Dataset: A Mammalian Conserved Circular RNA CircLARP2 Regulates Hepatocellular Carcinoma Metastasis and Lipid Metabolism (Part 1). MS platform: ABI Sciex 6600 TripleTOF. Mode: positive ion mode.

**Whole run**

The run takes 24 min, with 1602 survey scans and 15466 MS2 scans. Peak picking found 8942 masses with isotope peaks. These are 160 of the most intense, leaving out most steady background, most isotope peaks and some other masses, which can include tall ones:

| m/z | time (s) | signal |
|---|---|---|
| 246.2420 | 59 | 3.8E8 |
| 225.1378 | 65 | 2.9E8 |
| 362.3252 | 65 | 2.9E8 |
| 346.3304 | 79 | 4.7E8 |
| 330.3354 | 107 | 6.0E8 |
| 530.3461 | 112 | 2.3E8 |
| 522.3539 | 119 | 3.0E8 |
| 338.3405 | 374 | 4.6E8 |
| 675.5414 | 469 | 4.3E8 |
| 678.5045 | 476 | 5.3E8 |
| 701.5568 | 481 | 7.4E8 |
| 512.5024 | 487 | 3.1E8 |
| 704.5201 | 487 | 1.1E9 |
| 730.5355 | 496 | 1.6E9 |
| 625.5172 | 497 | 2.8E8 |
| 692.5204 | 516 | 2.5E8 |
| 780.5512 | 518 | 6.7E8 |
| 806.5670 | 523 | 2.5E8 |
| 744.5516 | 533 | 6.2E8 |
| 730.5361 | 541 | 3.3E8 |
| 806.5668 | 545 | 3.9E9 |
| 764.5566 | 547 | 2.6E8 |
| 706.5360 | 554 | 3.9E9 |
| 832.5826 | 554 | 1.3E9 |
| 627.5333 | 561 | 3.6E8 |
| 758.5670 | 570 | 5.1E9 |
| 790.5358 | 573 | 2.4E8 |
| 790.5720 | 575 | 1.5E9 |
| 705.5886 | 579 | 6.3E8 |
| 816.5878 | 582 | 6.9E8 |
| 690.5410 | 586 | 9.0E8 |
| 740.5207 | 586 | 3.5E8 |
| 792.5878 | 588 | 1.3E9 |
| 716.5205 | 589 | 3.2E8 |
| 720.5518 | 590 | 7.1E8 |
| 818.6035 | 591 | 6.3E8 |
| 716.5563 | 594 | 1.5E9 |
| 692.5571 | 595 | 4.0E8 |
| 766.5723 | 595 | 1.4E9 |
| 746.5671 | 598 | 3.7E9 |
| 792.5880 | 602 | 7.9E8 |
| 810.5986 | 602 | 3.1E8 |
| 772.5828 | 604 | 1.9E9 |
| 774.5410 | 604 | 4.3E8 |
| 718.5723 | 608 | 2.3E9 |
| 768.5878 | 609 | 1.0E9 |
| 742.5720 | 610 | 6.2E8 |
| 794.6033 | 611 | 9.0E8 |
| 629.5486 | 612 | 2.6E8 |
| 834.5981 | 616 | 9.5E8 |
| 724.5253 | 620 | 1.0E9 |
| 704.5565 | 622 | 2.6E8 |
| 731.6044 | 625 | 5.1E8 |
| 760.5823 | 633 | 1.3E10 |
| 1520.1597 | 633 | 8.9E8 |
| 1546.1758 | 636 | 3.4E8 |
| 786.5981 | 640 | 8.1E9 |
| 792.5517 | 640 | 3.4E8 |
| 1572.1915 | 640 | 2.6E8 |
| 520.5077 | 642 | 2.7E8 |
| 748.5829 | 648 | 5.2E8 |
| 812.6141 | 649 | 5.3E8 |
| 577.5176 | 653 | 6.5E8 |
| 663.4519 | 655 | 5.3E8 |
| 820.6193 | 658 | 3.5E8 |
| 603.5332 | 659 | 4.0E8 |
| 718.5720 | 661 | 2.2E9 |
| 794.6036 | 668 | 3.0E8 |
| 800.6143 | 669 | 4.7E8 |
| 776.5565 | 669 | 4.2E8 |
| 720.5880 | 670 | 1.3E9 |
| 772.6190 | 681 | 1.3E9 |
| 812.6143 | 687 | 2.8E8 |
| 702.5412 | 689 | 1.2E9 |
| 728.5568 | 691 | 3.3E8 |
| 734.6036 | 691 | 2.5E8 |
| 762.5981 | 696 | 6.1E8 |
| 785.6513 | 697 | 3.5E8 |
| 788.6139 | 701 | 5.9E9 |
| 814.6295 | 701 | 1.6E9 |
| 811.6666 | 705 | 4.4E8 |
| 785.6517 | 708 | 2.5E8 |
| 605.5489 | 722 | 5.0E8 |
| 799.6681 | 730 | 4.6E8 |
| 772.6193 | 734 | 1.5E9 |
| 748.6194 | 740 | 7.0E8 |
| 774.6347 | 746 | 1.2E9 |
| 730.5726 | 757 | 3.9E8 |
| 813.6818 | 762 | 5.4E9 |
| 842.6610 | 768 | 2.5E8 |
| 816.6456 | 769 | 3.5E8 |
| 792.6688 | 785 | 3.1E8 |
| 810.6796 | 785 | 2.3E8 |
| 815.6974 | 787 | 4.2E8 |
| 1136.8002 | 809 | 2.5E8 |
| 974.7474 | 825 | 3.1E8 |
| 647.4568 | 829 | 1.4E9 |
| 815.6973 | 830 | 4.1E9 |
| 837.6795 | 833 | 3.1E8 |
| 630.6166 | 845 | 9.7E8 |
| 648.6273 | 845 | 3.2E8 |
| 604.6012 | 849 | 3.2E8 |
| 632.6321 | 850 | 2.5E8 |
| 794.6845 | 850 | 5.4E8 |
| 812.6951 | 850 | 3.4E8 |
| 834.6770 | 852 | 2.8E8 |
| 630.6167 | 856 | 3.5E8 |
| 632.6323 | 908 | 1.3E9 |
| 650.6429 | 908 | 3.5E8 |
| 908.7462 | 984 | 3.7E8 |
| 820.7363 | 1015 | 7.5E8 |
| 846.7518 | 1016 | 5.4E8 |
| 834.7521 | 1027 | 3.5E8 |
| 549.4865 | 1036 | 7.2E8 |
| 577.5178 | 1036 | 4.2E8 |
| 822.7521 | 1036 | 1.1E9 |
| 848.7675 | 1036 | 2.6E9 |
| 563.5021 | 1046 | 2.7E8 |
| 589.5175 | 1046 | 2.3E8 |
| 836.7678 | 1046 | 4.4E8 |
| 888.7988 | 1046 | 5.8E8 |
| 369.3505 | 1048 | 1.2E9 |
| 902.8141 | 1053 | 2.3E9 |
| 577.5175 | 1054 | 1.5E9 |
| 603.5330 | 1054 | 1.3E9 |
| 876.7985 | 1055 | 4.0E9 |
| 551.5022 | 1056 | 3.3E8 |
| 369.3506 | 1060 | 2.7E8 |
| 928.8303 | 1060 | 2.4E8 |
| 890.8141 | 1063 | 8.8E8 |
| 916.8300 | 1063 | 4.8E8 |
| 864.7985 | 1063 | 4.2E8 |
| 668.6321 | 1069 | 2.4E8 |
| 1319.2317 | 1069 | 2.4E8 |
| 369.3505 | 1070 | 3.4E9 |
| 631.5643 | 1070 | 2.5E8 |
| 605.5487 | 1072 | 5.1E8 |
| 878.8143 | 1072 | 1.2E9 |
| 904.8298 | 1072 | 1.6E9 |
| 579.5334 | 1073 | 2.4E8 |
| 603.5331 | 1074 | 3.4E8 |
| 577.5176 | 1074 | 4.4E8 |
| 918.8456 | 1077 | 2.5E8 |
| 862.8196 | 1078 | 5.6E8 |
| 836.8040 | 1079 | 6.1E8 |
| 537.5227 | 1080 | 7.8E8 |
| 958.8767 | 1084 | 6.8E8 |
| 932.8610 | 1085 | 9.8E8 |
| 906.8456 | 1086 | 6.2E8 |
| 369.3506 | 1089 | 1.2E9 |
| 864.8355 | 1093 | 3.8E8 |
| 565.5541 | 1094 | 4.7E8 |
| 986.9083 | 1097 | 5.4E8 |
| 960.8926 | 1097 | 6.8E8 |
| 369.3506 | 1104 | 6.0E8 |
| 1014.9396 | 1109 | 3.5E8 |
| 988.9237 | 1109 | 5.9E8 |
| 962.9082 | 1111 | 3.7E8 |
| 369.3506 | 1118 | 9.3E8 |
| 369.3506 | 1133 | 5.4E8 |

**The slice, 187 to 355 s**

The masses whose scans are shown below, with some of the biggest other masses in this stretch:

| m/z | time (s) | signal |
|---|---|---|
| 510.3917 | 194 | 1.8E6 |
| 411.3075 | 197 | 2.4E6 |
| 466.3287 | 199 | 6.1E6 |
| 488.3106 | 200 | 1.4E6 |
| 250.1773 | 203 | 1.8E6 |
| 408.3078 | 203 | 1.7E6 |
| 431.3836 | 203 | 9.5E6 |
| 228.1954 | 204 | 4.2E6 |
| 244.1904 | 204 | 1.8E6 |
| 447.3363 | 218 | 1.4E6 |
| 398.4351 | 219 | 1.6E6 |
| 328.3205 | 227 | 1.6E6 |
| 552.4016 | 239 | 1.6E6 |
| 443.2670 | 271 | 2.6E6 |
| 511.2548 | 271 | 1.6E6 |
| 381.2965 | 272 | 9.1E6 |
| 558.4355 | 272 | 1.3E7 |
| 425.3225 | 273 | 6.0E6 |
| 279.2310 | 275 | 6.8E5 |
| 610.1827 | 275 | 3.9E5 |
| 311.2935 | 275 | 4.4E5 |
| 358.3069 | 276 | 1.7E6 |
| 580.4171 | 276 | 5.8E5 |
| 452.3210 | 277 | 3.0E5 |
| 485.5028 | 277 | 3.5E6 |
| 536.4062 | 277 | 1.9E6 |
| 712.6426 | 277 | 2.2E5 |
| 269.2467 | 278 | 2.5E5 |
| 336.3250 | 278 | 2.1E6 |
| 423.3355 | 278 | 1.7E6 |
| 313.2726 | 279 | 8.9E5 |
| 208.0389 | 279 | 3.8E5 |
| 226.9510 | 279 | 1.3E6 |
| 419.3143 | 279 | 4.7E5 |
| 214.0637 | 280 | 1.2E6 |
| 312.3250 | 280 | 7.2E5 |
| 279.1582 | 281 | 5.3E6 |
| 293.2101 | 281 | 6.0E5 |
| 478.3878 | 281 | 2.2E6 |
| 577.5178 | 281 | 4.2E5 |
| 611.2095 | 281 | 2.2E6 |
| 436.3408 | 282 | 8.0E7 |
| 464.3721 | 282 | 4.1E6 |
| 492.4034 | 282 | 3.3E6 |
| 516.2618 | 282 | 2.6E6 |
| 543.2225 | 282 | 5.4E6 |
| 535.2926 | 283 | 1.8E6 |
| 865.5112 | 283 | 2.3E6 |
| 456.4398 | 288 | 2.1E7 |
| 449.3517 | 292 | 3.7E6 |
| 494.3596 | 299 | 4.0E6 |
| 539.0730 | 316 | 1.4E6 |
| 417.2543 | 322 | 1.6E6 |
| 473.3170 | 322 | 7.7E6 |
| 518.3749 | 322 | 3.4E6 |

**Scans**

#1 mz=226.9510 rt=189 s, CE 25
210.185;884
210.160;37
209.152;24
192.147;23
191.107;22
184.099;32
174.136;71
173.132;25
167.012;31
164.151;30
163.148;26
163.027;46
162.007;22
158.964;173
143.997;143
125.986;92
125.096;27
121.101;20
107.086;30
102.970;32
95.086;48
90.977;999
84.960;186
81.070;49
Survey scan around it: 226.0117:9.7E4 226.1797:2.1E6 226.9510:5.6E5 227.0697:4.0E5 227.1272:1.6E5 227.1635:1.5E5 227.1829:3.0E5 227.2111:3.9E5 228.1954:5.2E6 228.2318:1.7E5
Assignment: Reads as salt cluster ion. This scan alone may not settle the call. Estimated probability 0.78. The spectrum may be mixed.

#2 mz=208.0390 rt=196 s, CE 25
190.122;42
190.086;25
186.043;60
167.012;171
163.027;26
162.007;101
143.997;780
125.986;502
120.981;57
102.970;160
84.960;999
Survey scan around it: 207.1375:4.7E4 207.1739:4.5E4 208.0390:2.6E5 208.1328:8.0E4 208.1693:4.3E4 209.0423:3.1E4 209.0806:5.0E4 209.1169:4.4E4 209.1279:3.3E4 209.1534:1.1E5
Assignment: Probably not a sample metabolite as such: calcium adduct ion, CaC7H10N3O2+. Estimated probability 0.60.

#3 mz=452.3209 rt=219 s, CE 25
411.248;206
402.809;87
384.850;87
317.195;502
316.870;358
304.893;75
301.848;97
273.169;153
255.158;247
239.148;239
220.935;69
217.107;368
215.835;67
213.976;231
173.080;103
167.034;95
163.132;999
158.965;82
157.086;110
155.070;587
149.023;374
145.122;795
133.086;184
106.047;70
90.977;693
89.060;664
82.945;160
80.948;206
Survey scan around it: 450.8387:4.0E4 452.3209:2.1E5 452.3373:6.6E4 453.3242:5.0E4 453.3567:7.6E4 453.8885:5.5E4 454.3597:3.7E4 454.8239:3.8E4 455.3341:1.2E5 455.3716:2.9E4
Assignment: Likely Bis[2-(2-butoxyethoxy)ethyl] hexandioate, CCCCOCCOCCOC(=O)CCCCC(=O)OCCOCCOCCCC or a close isomer (C22H42O8, [M+NH4]+). Estimated probability 0.86.
Peak assignments: m/z 89.060 C4H9O2+ | m/z 133.086 C6H13O3+ | m/z 145.122 C8H17O2+ | m/z 149.023 C8H5O3+ | m/z 155.070 C8H11O3+ | m/z 157.086 C8H13O3+ | m/z 163.132 C8H19O3+ | m/z 167.034 C8H7O4+ | m/z 173.080 C8H13O4+ | m/z 217.107 C10H17O5+
Chance of each structure for C22H42O8 [M+NH4]+: Bis[2-(2-butoxyethoxy)ethyl] hexandioate, CCCCOCCOCCOC(=O)CCCCC(=O)OCCOCCOCCCC (33%) | bis[2-(2-butoxyethoxy)ethyl] 2-propylpropanedioate, CCCCOCCOCCOC(=O)C(CCC)C(=O)OCCOCCOCCCC (4%) | bis[2-[2-(2-methylpropoxy)ethoxy]ethyl] hexanedioate, CC(C)COCCOCCOC(=O)CCCCC(=O)OCCOCCOCC(C)C (4%) | bis[2-(2-butoxyethoxy)ethyl] 3-methylpentanedioate, CCCCOCCOCCOC(=O)CC(C)CC(=O)OCCOCCOCCCC (3%) | other (56%)

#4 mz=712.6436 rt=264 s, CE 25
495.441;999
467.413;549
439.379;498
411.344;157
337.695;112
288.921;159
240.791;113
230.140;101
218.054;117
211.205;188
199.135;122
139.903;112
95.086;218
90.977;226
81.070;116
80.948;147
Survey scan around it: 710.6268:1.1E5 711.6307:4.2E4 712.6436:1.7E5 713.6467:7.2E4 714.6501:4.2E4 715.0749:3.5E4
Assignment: triacylglycerol; TG 40:0; C43H82O6; [M+NH4]+.
Peak assignments: m/z 81.070 C6H9+ | m/z 95.086 C7H11+ | m/z 199.135 C14H17N+• | m/z 211.205 C14H27O+ | m/z 439.379 C27H51O4+ | m/z 495.441 C31H59O4+

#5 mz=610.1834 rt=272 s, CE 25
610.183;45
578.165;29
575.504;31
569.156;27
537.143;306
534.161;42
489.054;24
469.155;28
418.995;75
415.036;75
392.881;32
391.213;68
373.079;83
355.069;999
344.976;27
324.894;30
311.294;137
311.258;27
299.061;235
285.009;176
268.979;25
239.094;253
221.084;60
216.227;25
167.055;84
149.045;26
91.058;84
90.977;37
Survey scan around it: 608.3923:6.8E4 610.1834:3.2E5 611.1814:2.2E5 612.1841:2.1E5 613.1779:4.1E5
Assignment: Reads as siloxane background ion. This scan alone may not settle the call. Estimated probability 0.93.

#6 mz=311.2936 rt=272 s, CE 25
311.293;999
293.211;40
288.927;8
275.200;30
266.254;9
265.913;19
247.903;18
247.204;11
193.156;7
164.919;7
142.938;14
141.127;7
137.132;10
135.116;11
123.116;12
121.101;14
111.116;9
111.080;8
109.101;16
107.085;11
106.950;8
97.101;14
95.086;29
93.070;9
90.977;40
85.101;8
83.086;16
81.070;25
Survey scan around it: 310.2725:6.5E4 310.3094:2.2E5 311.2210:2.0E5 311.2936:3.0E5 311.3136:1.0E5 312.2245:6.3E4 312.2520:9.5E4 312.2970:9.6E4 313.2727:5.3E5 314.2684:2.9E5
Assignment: Ion formula C20H39O2+; adduct and structure open.

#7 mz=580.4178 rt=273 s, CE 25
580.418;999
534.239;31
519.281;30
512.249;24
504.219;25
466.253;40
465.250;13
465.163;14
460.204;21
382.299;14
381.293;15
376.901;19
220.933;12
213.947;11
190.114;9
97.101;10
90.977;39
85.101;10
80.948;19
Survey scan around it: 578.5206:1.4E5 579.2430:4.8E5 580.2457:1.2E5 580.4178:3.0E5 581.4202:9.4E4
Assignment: Small ions: 97.101 C7H13+, 85.101 C6H13+. No formula scored well. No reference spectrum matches.

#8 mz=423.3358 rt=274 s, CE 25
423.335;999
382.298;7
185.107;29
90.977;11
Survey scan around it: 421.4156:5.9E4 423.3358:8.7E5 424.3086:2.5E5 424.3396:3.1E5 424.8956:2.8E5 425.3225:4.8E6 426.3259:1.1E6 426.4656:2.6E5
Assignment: Likely formula C28H42N2O ([M+H]+, ion C28H43N2O+). Estimated probability 0.71.
Peak assignments: m/z 185.107 C12H13N2+ | m/z 382.298 C25H38N2O+• | m/z 423.335 precursor
Chance of each structure for C28H42N2O [M+H]+: CCCCCCCCCCCCCCCC(=O)Nc1ccc(Nc2ccccc2)cc1 (in silico) (20%) | other (80%)

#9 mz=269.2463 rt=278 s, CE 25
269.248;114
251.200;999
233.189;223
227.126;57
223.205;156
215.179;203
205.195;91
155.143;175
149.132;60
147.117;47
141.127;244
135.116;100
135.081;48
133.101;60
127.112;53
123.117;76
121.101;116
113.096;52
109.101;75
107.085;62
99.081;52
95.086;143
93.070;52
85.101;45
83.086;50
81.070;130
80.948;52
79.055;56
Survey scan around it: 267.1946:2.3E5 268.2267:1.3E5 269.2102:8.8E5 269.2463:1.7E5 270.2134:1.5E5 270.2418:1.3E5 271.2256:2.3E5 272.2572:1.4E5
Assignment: Ion formula probably C17H33O2+. Some main peaks are unassigned, so the spectrum may be mixed. The spectrum may be mixed.

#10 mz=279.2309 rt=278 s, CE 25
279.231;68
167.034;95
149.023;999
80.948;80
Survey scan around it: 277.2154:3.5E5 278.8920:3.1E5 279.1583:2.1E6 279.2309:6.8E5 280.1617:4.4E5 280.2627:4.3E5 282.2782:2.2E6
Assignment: Ion formula C18H31O2+; adduct and structure open. This scan alone may not settle the call. Some main peaks are unassigned, so the spectrum may be mixed. The spectrum may be mixed.

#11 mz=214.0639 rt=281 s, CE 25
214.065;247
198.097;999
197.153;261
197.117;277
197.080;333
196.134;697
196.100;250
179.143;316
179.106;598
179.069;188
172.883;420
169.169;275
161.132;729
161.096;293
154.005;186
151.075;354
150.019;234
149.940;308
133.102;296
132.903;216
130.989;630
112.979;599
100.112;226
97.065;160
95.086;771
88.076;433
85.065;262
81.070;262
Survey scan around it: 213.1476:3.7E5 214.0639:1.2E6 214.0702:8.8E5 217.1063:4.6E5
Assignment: Small ions: 133.102 C10H13+, 97.065 C6H9O+, 95.086 C7H11+, 81.070 C6H9+. No formula scored well. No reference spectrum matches.

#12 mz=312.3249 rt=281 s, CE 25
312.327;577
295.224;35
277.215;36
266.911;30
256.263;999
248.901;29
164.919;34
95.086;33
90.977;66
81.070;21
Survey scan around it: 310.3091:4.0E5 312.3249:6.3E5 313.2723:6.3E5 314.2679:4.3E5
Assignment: Likely formula C20H41NO ([M+H]+, ion C20H42NO+). Estimated probability 0.82.
Peak assignments: m/z 256.263 C16H34NO+ (C4H8 lost) | m/z 312.327 precursor

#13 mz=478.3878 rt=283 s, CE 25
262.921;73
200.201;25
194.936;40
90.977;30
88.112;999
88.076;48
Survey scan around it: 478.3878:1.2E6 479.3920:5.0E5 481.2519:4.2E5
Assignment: Ion formula probably C29H52NO4+. Estimated probability 0.88.
Peak assignments: m/z 88.076 C4H10NO+ | m/z 88.112 C5H14N+

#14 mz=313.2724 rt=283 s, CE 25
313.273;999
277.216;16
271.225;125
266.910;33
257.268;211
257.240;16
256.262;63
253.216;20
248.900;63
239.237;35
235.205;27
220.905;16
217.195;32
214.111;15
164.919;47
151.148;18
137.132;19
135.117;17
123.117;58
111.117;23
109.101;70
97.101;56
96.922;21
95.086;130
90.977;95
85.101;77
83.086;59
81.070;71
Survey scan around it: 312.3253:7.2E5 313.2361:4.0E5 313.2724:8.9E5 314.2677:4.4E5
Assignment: Ion formula C19H37O3+; adduct and structure open. This scan alone may not settle the call. Estimated probability 0.96.
Peak assignments: m/z 81.070 C6H9+ | m/z 83.086 C6H11+ | m/z 85.101 C6H13+ | m/z 95.086 C7H11+ | m/z 97.101 C7H13+ | m/z 109.101 C8H13+ | m/z 111.117 C8H15+ | m/z 123.117 C9H15+ (C10H22O3 lost) | m/z 135.117 C10H15+ | m/z 137.132 C10H17+ (C9H20O3 lost) | m/z 151.148 C11H19+ (C8H18O3 lost) | m/z 217.195 C16H25+ | m/z 235.205 C16H27O+ | m/z 239.237 C16H31O+ (C3H6O2 lost) | m/z 253.216 C16H29O2+ (C3H8O lost) | m/z 313.273 precursor

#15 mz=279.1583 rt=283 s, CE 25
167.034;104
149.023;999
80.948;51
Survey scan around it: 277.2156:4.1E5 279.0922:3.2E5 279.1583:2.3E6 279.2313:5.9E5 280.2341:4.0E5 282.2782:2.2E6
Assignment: Tentatively MEHP, CCCCC(CC)COC(=O)c1ccccc1C(=O)O or a related isomer (C16H22O4, [M+H]+). Estimated probability 0.66.
Peak assignments: m/z 149.023 C8H5O3+ (C8H18O lost) | m/z 167.034 C8H7O4+ (C8H16 lost)
Chance of each structure for C16H22O4 [M+H]+: MEHP, CCCCC(CC)COC(=O)c1ccccc1C(=O)O (33%) | Octyl hydrogen phthalate, CCCCCCCCOC(=O)c1ccccc1C(=O)O (4%) | other (63%)

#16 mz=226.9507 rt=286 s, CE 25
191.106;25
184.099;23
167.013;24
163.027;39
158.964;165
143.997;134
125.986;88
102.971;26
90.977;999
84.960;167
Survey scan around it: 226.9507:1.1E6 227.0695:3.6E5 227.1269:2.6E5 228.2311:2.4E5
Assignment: Reads as salt cluster ion. Estimated probability 0.80.

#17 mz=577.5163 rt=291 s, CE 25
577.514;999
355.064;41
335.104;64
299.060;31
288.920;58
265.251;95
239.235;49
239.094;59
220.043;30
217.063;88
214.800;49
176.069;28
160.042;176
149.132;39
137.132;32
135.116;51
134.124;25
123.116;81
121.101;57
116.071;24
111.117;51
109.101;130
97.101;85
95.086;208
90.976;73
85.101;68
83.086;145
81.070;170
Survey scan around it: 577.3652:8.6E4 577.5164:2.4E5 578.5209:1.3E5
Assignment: Small ions: 149.132 C11H17+, 116.071 C5H10NO2+, 111.117 C8H15+, 109.101 C8H13+, 97.101 C7H13+, 95.086 C7H11+, 85.101 C6H13+, 83.086 C6H11+, 81.070 C6H9+. No formula scored well. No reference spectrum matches.

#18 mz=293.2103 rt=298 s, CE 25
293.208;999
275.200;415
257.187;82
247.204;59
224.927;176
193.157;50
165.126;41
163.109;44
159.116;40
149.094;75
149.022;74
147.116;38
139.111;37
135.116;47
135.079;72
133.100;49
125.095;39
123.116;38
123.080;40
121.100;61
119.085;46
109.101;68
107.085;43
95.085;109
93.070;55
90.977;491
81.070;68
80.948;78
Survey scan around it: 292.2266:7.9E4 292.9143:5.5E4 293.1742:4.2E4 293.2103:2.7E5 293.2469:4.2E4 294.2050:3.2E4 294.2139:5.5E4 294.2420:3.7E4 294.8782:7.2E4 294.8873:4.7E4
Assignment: Losses from the precursor: H2O to 275.200. Small ions: 119.085 C9H11+, 107.085 C8H11+, 95.085 C7H11+, 93.070 C7H9+, 81.070 C6H9+. No formula scored well. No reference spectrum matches.

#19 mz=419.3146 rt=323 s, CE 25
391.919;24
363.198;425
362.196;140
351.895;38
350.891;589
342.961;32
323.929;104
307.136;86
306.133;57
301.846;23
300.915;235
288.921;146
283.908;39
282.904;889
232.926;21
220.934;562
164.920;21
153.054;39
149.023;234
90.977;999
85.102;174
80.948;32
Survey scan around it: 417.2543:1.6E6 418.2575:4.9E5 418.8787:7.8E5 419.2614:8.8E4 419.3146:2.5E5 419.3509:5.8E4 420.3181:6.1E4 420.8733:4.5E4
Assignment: Ion formula C26H43O4+; adduct and structure open. Some main peaks are unassigned, so the spectrum may be mixed. The spectrum may be mixed.

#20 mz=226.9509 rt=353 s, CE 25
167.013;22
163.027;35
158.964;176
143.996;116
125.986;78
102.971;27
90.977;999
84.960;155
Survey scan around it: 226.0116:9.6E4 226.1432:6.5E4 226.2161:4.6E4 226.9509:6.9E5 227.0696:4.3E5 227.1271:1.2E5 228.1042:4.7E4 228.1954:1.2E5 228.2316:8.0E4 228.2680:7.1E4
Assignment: Reads as salt cluster ion. Estimated probability 0.80. The spectrum may be mixed.

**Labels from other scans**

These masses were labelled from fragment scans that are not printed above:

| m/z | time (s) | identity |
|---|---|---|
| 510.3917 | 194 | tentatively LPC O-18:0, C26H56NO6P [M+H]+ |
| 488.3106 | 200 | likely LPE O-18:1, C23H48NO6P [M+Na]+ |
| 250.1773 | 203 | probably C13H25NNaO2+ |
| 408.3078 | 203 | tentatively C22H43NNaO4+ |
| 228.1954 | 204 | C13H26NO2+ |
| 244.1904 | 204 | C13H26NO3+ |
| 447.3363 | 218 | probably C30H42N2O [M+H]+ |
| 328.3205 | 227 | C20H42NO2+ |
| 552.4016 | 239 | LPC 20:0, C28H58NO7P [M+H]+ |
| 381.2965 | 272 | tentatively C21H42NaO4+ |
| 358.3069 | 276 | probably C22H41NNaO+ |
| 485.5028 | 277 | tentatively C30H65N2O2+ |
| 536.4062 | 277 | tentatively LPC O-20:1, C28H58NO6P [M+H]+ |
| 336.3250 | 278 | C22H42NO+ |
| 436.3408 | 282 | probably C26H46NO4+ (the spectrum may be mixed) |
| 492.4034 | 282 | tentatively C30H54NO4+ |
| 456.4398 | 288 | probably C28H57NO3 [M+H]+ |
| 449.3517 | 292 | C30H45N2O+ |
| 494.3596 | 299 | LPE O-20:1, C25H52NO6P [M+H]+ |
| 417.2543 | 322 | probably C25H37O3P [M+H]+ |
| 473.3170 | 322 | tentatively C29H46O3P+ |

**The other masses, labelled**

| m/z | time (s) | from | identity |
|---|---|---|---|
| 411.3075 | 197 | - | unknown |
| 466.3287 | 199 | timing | probably [M+H]+ of the molecule that gives 488.3106 (likely LPE O-18:1) |
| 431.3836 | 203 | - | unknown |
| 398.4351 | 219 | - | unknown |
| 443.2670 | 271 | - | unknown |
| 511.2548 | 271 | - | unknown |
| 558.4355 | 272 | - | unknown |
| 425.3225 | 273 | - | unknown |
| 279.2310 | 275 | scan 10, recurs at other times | probably C18H31O2+ (the spectrum may be mixed) (perhaps background, or a peak's tail) |
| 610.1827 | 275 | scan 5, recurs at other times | probably a siloxane background ion (perhaps background, or a peak's tail) |
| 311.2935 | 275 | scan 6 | probably C20H39O2+ |
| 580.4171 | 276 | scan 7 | unknown |
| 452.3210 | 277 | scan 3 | likely Bis[2-(2-butoxyethoxy)ethyl] hexandioate or an isomer, C22H42O8 [M+NH4]+, usually a lab contaminant |
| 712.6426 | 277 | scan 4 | TG 40:0, C43H82O6 [M+NH4]+ |
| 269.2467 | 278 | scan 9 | tentatively C17H33O2+ (the spectrum may be mixed) |
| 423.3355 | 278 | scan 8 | probably C28H42N2O [M+H]+ |
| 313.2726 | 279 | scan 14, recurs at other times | probably C19H37O3+ (perhaps background, or a peak's tail) |
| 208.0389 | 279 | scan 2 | probably a calcium adduct ion |
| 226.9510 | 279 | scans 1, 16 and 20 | probably a salt cluster ion |
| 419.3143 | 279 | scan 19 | probably C26H43O4+ (the spectrum may be mixed) |
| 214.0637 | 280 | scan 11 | unknown |
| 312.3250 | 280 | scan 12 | probably C20H41NO [M+H]+ |
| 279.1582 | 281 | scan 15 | tentatively MEHP or an isomer, C16H22O4 [M+H]+, usually a lab contaminant |
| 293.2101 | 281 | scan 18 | unknown |
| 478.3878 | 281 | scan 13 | tentatively C29H52NO4+ |
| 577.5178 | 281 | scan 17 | unknown |
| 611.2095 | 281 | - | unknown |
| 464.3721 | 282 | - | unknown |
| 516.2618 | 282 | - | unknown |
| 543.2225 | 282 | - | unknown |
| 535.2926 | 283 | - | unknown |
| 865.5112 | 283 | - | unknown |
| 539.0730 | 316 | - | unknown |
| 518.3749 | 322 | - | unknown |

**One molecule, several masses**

- At 200 s, 2 masses probably come from one molecule, likely LPE O-18:1 (C23H48NO6P): 488.3106 [M+Na]+ and 466.3287 [M+H]+.